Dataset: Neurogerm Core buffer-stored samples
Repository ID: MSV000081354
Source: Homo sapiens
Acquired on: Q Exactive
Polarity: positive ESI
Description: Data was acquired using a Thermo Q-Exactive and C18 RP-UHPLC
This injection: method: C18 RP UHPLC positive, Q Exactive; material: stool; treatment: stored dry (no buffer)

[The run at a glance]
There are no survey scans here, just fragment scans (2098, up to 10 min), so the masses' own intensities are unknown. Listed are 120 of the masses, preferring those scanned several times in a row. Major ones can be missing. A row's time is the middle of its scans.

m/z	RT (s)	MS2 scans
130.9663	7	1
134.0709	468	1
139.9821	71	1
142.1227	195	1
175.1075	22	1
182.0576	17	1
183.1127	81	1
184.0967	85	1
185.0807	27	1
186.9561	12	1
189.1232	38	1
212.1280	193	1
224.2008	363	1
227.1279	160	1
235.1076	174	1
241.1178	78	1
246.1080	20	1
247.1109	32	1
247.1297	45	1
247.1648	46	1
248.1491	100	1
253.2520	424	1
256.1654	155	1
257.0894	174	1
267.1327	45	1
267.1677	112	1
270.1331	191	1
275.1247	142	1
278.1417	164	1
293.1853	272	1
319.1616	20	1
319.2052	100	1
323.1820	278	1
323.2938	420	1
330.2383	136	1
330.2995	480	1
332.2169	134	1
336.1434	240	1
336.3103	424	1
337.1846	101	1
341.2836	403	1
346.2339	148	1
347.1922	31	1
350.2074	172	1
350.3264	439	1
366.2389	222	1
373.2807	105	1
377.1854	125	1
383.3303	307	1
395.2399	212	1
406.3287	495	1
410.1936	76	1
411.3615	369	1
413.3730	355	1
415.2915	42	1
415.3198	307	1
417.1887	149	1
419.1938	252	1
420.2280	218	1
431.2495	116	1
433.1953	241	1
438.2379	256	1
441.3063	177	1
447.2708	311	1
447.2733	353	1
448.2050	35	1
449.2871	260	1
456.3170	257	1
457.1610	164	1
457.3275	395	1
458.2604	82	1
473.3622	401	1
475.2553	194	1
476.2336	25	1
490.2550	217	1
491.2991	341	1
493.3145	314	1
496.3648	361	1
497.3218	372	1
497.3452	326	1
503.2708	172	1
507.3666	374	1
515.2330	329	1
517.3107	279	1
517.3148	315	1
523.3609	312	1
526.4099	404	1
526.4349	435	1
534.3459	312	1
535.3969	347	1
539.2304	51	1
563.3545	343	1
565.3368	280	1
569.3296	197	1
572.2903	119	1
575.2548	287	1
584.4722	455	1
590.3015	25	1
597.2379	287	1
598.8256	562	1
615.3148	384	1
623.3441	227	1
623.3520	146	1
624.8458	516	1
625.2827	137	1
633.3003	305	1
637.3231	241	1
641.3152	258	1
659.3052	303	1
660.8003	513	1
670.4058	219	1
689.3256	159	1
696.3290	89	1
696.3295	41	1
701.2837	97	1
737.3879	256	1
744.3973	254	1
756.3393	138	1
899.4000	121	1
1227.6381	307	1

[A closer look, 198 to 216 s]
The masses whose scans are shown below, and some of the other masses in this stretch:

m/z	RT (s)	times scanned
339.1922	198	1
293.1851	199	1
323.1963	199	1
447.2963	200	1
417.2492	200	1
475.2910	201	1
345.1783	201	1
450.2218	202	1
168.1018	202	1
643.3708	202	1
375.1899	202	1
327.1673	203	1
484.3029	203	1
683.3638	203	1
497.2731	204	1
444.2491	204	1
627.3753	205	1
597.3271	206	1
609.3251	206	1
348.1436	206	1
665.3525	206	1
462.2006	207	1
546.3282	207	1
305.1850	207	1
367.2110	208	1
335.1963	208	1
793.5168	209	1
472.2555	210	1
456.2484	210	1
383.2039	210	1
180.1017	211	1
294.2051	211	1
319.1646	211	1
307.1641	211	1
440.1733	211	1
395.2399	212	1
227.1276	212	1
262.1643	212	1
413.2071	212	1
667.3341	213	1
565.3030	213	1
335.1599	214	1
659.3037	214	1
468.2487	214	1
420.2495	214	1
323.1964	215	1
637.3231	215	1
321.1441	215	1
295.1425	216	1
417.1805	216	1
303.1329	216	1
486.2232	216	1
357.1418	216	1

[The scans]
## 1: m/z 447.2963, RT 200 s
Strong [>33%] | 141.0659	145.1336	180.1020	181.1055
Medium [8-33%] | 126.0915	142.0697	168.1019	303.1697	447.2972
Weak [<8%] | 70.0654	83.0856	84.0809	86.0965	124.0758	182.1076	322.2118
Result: Formula candidates: C24H39N4O4+ 0.16. Fragments with one fitting formula: 141.0659 C6H9N2O2+, 126.0915 C7H12NO+, 124.0758 C7H10NO+, 86.0965 C5H12N+, 84.0809 C5H10N+.

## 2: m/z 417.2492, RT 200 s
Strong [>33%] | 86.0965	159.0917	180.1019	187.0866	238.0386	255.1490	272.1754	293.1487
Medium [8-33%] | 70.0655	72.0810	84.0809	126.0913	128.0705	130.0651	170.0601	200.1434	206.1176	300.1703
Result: Tentative composition C22H33N4O4+. Confidence 0.57.
Ranked candidates for C22H32N4O4 [M+H]+: CCC(C)C(NC(=O)C(N)Cc1c[nH]c2ccccc12)C(=O)NC(C(=O)O)C(C)C, p=6%; CC(C)CC(NC(=O)C(N)Cc1c[nH]c2ccccc12)C(=O)NC(C(=O)O)C(C)C, p=4%; CC(C)CC(N)C(=O)NC(Cc1c[nH]c2ccccc12)C(=O)NC(C(=O)O)C(C)C, p=4%; other, p=86%
Annotated peaks: 70.0655 C4H8N+; 72.0810 C4H10N+; 84.0809 C5H10N+; 86.0965 C5H12N+; 126.0913 C7H12NO+; 128.0705 C6H10NO2+; 130.0651 C9H8N+; 159.0917 C10H11N2+; 170.0601 C11H8NO+; 180.1019 C10H14NO2+; 187.0866 C11H11N2O+; 200.1434 C14H18N+; 206.1176 C12H16NO2+; 255.1490 C16H19N2O+; 272.1754 C16H22N3O+; 293.1487 C15H21N2O4+; 300.1703 C17H22N3O2+

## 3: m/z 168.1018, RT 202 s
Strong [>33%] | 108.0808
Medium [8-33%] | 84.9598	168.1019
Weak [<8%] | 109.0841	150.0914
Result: Ion C9H14NO2+, likely [M+H]+ of C9H13NO2; structure open. Confidence 0.99.
Annotated peaks: 108.0808 C7H10N+; 150.0914 C9H12NO+; 168.1019 C9H14NO2+ precursor

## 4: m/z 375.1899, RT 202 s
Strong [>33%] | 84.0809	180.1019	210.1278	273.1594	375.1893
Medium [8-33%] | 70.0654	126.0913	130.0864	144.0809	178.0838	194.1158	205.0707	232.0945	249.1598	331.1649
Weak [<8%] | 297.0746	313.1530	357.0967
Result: Tentative composition C20H27N2O5+. Confidence 0.67.
Annotated peaks: 70.0654 C4H8N+; 84.0809 C5H10N+; 126.0913 C7H12NO+; 130.0864 C6H12NO2+; 144.0809 C10H10N+; 180.1019 C10H14NO2+; 210.1278 C15H16N+; 249.1598 C14H21N2O2+; 273.1594 C16H21N2O2+; 313.1530 C18H21N2O3+; 331.1649 C18H23N2O4+; 375.1893 C20H27N2O5+ precursor

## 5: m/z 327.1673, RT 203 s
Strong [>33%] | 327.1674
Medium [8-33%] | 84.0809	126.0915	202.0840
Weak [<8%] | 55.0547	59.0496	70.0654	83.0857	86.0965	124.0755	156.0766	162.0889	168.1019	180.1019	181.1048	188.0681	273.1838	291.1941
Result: Tentative composition C17H24N2NaO3+. This ion alone may not settle the call. Confidence 0.86.
Annotated peaks: 55.0547 C4H7+; 59.0496 C3H7O+; 70.0654 C4H8N+; 83.0857 C6H11+; 84.0809 C5H10N+; 86.0965 C5H12N+; 124.0755 C7H10NO+; 126.0915 C7H12NO+; 162.0889 C8H13NNaO+; 168.1019 C9H14NO2+; 180.1019 C10H14NO2+; 188.0681 C9H11NNaO2+; 202.0840 C10H13NNaO2+; 327.1674 C17H24N2NaO3+ precursor

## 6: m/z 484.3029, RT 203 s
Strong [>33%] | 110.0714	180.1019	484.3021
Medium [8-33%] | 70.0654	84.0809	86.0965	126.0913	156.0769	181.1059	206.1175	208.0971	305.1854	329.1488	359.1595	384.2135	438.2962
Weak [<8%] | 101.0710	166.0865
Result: Formula candidates: C24H42N3O7+ 0.16. Fragments with one fitting formula: 101.0710 C4H9N2O+, 86.0965 C5H12N+, 84.0809 C5H10N+, 70.0654 C4H8N+.

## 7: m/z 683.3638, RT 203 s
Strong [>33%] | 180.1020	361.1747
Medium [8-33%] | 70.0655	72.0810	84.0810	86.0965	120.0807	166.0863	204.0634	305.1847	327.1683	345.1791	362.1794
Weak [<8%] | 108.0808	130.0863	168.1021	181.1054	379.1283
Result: Fragments with one fitting formula: 120.0807 C8H10N+, 108.0808 C7H10N+, 86.0965 C5H12N+, 84.0810 C5H10N+, 72.0810 C4H10N+, 70.0655 C4H8N+.

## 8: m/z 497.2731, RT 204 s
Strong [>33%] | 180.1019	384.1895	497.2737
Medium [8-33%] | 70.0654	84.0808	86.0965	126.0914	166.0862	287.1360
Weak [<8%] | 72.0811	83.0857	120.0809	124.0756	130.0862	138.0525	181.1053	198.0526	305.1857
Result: Fragments with one fitting formula: 120.0809 C8H10N+, 86.0965 C5H12N+, 84.0808 C5H10N+, 70.0654 C4H8N+.

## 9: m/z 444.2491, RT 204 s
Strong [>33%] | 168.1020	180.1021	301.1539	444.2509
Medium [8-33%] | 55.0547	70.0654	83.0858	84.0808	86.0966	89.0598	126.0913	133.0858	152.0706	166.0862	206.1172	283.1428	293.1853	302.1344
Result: The ion is C24H34N3O5+. Confidence 0.93.
Annotated peaks: 55.0547 C4H7+; 70.0654 C4H8N+; 83.0858 C6H11+; 84.0808 C5H10N+; 86.0966 C5H12N+; 126.0913 C7H12NO+; 152.0706 C8H10NO2+; 166.0862 C9H12NO2+; 168.1020 C9H14NO2+; 180.1021 C10H14NO2+; 206.1172 C12H16NO2+; 283.1428 C17H19N2O2+; 293.1853 C16H25N2O3+; 301.1539 C17H21N2O3+; 444.2509 C24H34N3O5+ precursor

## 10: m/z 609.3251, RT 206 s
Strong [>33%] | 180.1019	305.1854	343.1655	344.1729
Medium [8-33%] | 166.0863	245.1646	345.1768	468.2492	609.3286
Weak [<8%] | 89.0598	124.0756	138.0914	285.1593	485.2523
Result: Tentative composition C33H45N4O7+. Confidence 0.79. Likely class: Tetrapyrroles and derivatives.
Annotated peaks: 124.0756 C7H10NO+; 138.0914 C8H12NO+; 166.0863 C9H12NO2+; 180.1019 C10H14NO2+; 245.1646 C15H21N2O+; 285.1593 C17H21N2O2+; 305.1854 C17H25N2O3+; 343.1655 C19H23N2O4+; 344.1729 C19H24N2O4+•; 468.2492 C26H34N3O5+; 485.2523 C28H37O7+; 609.3286 C33H45N4O7+ precursor

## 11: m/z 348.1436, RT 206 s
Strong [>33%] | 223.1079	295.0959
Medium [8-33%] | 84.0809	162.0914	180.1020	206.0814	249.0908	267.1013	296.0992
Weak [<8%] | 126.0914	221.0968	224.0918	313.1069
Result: Ion C18H22NO6+, likely [M+NH4]+ of C18H18O6; structure open. Confidence 0.96.
Annotated peaks: 162.0914 C10H12NO+; 180.1020 C10H14NO2+; 206.0814 C11H12NO3+; 221.0968 C16H13O+; 224.0918 C11H14NO4+; 249.0908 C17H13O2+; 267.1013 C17H15O3+; 295.0959 C18H15O4+; 313.1069 C18H17O5+

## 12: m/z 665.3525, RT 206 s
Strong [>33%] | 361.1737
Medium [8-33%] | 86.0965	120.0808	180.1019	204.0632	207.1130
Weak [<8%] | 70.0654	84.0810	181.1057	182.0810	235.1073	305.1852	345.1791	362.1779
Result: Fragments with one fitting formula: 120.0808 C8H10N+, 86.0965 C5H12N+, 84.0810 C5H10N+, 70.0654 C4H8N+.

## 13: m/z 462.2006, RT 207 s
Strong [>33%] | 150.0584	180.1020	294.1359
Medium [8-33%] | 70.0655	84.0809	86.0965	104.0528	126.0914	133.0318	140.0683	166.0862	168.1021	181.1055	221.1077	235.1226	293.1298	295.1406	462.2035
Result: Fragments with one fitting formula: 86.0965 C5H12N+, 84.0809 C5H10N+, 70.0655 C4H8N+.

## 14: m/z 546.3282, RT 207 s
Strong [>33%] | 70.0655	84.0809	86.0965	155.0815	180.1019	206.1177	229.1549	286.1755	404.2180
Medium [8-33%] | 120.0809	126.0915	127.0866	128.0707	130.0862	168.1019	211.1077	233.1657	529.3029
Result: Tentative composition C28H44N5O6+. Confidence 0.84.
Annotated peaks: 70.0655 C4H8N+; 84.0809 C5H10N+; 86.0965 C5H12N+; 120.0809 C8H10N+; 126.0915 C7H12NO+; 127.0866 C6H11N2O+; 128.0707 C6H10NO2+; 130.0862 C6H12NO2+; 155.0815 C7H11N2O2+; 168.1019 C9H14NO2+; 180.1019 C10H14NO2+; 206.1177 C12H16NO2+; 211.1077 C10H15N2O3+; 229.1549 C11H21N2O3+; 233.1657 C14H21N2O+; 286.1755 C13H24N3O4+; 404.2180 C21H30N3O5+; 529.3029 C28H41N4O6+

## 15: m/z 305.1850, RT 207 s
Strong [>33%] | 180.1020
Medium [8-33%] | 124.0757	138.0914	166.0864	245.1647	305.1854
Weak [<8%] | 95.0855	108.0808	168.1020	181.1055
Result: The ion is C17H25N2O3+. Confidence 0.98.
Annotated peaks: 95.0855 C7H11+; 108.0808 C7H10N+; 124.0757 C7H10NO+; 138.0914 C8H12NO+; 166.0864 C9H12NO2+; 168.1020 C9H14NO2+; 180.1020 C10H14NO2+; 245.1647 C15H21N2O+; 305.1854 C17H25N2O3+ precursor

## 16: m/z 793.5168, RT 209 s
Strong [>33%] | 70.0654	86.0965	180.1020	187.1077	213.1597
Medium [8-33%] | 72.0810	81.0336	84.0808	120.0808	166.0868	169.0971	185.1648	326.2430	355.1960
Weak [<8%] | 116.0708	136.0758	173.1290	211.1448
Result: Fragments with one fitting formula: 136.0758 C8H10NO+, 120.0808 C8H10N+, 116.0708 C5H10NO2+, 86.0965 C5H12N+, 84.0808 C5H10N+, 72.0810 C4H10N+, 70.0654 C4H8N+.

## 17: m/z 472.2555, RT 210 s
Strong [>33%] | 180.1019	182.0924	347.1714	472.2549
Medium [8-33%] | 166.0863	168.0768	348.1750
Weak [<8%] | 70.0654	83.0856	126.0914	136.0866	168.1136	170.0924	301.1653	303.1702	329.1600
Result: Not annotated.

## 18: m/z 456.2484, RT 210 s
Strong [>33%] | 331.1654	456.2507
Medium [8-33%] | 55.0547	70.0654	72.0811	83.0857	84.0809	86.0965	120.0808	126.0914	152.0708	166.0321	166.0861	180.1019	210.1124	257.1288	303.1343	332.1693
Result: Tentative composition C25H34N3O5+. Confidence 0.54.
Annotated peaks: 55.0547 C4H7+; 70.0654 C4H8N+; 72.0811 C4H10N+; 83.0857 C6H11+; 84.0809 C5H10N+; 86.0965 C5H12N+; 120.0808 C8H10N+; 126.0914 C7H12NO+; 152.0708 C8H10NO2+; 166.0861 C9H12NO2+; 180.1019 C10H14NO2+; 210.1124 C11H16NO3+; 257.1288 C15H17N2O2+; 303.1343 C16H19N2O4+; 331.1654 C18H23N2O4+; 456.2507 C25H34N3O5+ precursor

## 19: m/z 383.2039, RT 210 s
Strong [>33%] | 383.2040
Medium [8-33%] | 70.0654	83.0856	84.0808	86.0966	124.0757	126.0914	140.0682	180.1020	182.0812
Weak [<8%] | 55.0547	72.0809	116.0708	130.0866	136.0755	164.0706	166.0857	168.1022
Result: Fragments with one fitting formula: 130.0866 C6H12NO2+, 116.0708 C5H10NO2+, 86.0966 C5H12N+, 84.0808 C5H10N+, 83.0856 C6H11+, 72.0809 C4H10N+, 70.0654 C4H8N+, 55.0547 C4H7+.

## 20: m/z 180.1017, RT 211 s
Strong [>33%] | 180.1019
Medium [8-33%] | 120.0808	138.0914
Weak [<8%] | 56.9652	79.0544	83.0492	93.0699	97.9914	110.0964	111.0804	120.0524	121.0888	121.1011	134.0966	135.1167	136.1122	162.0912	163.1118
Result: The ion is C10H14NO2+. Confidence 0.99.
Annotated peaks: 79.0544 C6H7+; 83.0492 C5H7O+; 93.0699 C7H9+; 110.0964 C7H12N+; 111.0804 C7H11O+; 120.0808 C8H10N+; 121.0888 C8H11N+•; 121.1011 C9H13+; 134.0966 C9H12N+; 136.1122 C9H14N+; 138.0914 C8H12NO+; 162.0912 C10H12NO+; 180.1019 C10H14NO2+ precursor

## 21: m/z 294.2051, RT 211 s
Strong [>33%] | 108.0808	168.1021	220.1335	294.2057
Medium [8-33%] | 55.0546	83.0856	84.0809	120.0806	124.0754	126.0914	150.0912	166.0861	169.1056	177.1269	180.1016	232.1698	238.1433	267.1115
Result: Tentative composition C17H28NO3+. Confidence 0.83.
Annotated peaks: 55.0546 C4H7+; 83.0856 C6H11+; 84.0809 C5H10N+; 108.0808 C7H10N+; 120.0806 C8H10N+; 124.0754 C7H10NO+; 126.0914 C7H12NO+; 150.0912 C9H12NO+; 166.0861 C9H12NO2+; 168.1021 C9H14NO2+; 177.1269 C12H17O+; 180.1016 C10H14NO2+; 220.1335 C13H18NO2+; 232.1698 C15H22NO+; 238.1433 C13H20NO3+; 294.2057 C17H28NO3+ precursor

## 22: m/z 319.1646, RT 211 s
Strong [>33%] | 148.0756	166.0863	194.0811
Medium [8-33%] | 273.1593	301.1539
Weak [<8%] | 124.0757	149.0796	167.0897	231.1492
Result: Ion C17H23N2O4+, likely [M+H]+ of C17H22N2O4; structure open. Confidence 0.96.
Annotated peaks: 124.0757 C7H10NO+; 148.0756 C9H10NO+; 166.0863 C9H12NO2+; 194.0811 C10H12NO3+; 231.1492 C14H19N2O+; 273.1593 C16H21N2O2+; 301.1539 C17H21N2O3+

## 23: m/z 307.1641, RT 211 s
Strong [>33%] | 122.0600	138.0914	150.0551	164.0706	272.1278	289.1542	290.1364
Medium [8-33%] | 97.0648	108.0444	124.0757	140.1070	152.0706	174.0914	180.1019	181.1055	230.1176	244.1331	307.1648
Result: The ion is C16H23N2O4+. Confidence 0.98.
Annotated peaks: 97.0648 C6H9O+; 108.0444 C6H6NO+; 122.0600 C7H8NO+; 124.0757 C7H10NO+; 138.0914 C8H12NO+; 140.1070 C8H14NO+; 150.0551 C8H8NO2+; 152.0706 C8H10NO2+; 164.0706 C9H10NO2+; 174.0914 C11H12NO+; 180.1019 C10H14NO2+; 230.1176 C14H16NO2+; 244.1331 C15H18NO2+; 272.1278 C16H18NO3+; 289.1542 C16H21N2O3+; 307.1648 C16H23N2O4+ precursor

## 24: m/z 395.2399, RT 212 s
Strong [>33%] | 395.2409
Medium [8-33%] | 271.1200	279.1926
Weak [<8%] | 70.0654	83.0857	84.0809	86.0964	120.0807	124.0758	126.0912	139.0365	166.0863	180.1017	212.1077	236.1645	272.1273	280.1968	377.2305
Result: Precursor loses H2O to 377.2305. Fragments with one fitting formula: 120.0807 C8H10N+, 86.0964 C5H12N+, 84.0809 C5H10N+, 83.0857 C6H11+, 70.0654 C4H8N+.

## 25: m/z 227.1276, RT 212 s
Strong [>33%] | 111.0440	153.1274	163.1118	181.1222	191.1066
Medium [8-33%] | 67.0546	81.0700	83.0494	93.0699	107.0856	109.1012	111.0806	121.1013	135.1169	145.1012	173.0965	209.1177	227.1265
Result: Precursor ion composition C12H19O4+; no structure assigned.
Annotated peaks: 67.0546 C5H7+; 81.0700 C6H9+; 83.0494 C5H7O+; 93.0699 C7H9+; 107.0856 C8H11+; 109.1012 C8H13+; 111.0440 C6H7O2+; 111.0806 C7H11O+; 121.1013 C9H13+; 135.1169 C10H15+; 145.1012 C11H13+; 153.1274 C10H17O+; 163.1118 C11H15O+; 173.0965 C12H13O+; 181.1222 C11H17O2+; 191.1066 C12H15O2+; 209.1177 C12H17O3+; 227.1265 C12H19O4+ precursor

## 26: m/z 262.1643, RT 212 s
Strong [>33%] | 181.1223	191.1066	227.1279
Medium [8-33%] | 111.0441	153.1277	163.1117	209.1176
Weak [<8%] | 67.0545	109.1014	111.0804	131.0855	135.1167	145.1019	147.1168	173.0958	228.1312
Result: Ion C12H24NO5+, likely [M+NH4]+ of C12H20O5; structure open. Confidence 0.99.
Annotated peaks: 67.0545 C5H7+; 109.1014 C8H13+; 111.0441 C6H7O2+; 111.0804 C7H11O+; 131.0855 C10H11+; 135.1167 C10H15+; 145.1019 C11H13+; 147.1168 C11H15+; 153.1277 C10H17O+; 163.1117 C11H15O+; 173.0958 C12H13O+; 181.1223 C11H17O2+; 191.1066 C12H15O2+; 209.1176 C12H17O3+; 227.1279 C12H19O4+

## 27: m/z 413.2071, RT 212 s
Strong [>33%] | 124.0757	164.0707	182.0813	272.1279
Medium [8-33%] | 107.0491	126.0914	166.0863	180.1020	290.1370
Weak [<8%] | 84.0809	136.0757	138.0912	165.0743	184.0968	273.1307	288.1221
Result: Ion C23H29N2O5+, likely [M+H]+ of C23H28N2O5; structure open. Confidence 0.83.
Annotated peaks: 84.0809 C5H10N+; 107.0491 C7H7O+; 124.0757 C7H10NO+; 126.0914 C7H12NO+; 136.0757 C8H10NO+; 138.0912 C8H12NO+; 164.0707 C9H10NO2+; 166.0863 C9H12NO2+; 180.1020 C10H14NO2+; 182.0813 C9H12NO3+; 184.0968 C9H14NO3+; 272.1279 C16H18NO3+; 288.1221 C16H18NO4+; 290.1370 C16H20NO4+

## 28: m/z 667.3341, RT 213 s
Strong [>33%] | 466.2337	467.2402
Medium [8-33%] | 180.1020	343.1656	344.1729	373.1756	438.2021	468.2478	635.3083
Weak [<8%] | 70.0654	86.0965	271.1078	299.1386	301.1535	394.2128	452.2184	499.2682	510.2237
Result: Precursor loses CH4O to 635.3083. Fragments with one fitting formula: 70.0654 C4H8N+.

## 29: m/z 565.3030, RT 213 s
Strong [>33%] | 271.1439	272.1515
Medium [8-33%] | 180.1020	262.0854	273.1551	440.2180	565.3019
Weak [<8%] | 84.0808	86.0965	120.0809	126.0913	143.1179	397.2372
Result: Tentative composition C31H41N4O6+. Confidence 0.58.
Annotated peaks: 84.0808 C5H10N+; 86.0965 C5H12N+; 120.0809 C8H10N+; 126.0913 C7H12NO+; 143.1179 C7H15N2O+; 180.1020 C10H14NO2+; 262.0854 C17H12NO2+; 271.1439 C16H19N2O2+; 272.1515 C16H20N2O2+•; 440.2180 C24H30N3O5+; 565.3019 C31H41N4O6+ precursor

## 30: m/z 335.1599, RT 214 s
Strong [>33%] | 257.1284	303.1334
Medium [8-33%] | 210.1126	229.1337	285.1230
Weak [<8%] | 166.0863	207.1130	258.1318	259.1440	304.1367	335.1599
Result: Ion C17H23N2O5+, likely [M+H]+ of C17H22N2O5; structure open. Confidence 0.97.
Annotated peaks: 166.0863 C9H12NO2+; 207.1130 C11H15N2O2+; 210.1126 C11H16NO3+; 229.1337 C14H17N2O+; 257.1284 C15H17N2O2+; 259.1440 C15H19N2O2+; 285.1230 C16H17N2O3+; 303.1334 C16H19N2O4+; 335.1599 C17H23N2O5+ precursor

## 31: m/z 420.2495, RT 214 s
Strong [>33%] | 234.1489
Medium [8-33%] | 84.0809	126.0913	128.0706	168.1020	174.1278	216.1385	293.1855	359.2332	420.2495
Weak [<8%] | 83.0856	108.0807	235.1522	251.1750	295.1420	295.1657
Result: Tentative composition C22H34N3O5+. Confidence 0.76.
Annotated peaks: 83.0856 C6H11+; 84.0809 C5H10N+; 108.0807 C7H10N+; 126.0913 C7H12NO+; 128.0706 C6H10NO2+; 168.1020 C9H14NO2+; 174.1278 C12H16N+; 216.1385 C14H18NO+; 234.1489 C14H20NO2+; 251.1750 C14H23N2O2+; 293.1855 C16H25N2O3+; 295.1657 C15H23N2O4+; 359.2332 C21H31N2O3+; 420.2495 C22H34N3O5+ precursor

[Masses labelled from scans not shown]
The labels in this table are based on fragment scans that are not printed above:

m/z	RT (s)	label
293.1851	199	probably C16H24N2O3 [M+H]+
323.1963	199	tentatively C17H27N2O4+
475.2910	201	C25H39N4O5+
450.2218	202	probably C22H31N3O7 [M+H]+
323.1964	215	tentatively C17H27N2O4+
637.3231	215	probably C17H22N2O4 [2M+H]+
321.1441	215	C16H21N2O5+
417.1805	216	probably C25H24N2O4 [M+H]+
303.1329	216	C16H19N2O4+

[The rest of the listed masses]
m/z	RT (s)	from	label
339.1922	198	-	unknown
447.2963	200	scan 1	unknown
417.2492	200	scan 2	tentatively C22H33N4O4+
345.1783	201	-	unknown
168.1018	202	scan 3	probably C9H13NO2 [M+H]+
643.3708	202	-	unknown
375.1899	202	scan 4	tentatively C20H27N2O5+
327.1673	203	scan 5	tentatively C17H24N2NaO3+
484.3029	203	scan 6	unknown
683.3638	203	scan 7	unknown
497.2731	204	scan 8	unknown
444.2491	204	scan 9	C24H34N3O5+
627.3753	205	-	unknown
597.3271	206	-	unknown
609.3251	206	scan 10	tentatively C33H45N4O7+
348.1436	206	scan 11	probably C18H18O6 [M+NH4]+
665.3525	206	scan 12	unknown
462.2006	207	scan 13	unknown
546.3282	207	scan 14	tentatively C28H44N5O6+
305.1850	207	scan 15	C17H25N2O3+
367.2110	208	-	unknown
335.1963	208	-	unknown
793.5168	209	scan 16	unknown
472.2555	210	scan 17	unknown
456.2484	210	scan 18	tentatively C25H34N3O5+
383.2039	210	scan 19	unknown
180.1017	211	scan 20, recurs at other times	C10H14NO2+ (perhaps background, or a peak's tail)
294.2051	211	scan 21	tentatively C17H28NO3+
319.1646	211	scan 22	probably C17H22N2O4 [M+H]+
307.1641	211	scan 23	C16H23N2O4+
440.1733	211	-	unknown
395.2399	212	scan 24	unknown
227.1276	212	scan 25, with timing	probably [M+H-H2O]+ of the molecule that gives 262.1643 (C12H20O5)
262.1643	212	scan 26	probably C12H20O5 [M+NH4]+
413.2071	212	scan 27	probably C23H28N2O5 [M+H]+
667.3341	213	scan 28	unknown
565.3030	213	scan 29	tentatively C31H41N4O6+
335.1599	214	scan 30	probably C17H22N2O5 [M+H]+
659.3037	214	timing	probably [2M+Na]+ of the molecule that gives 319.1646 (C17H22N2O4)
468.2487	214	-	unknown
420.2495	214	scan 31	tentatively C22H34N3O5+
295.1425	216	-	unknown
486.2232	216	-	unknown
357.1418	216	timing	probably [M+Na]+ of the molecule that gives 335.1599 (C17H22N2O5)

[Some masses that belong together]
- At 211 s, 2 masses probably come from one molecule, C17H22N2O4: 319.1646 [M+H]+ and 659.3037 [2M+Na]+.
- At 212 s, 2 masses probably come from one molecule, C12H20O5: 262.1643 [M+NH4]+ and 227.1276 [M+H-H2O]+.
- At 214 s, 2 masses probably come from one molecule, C17H22N2O5: 335.1599 [M+H]+ and 357.1418 [M+Na]+.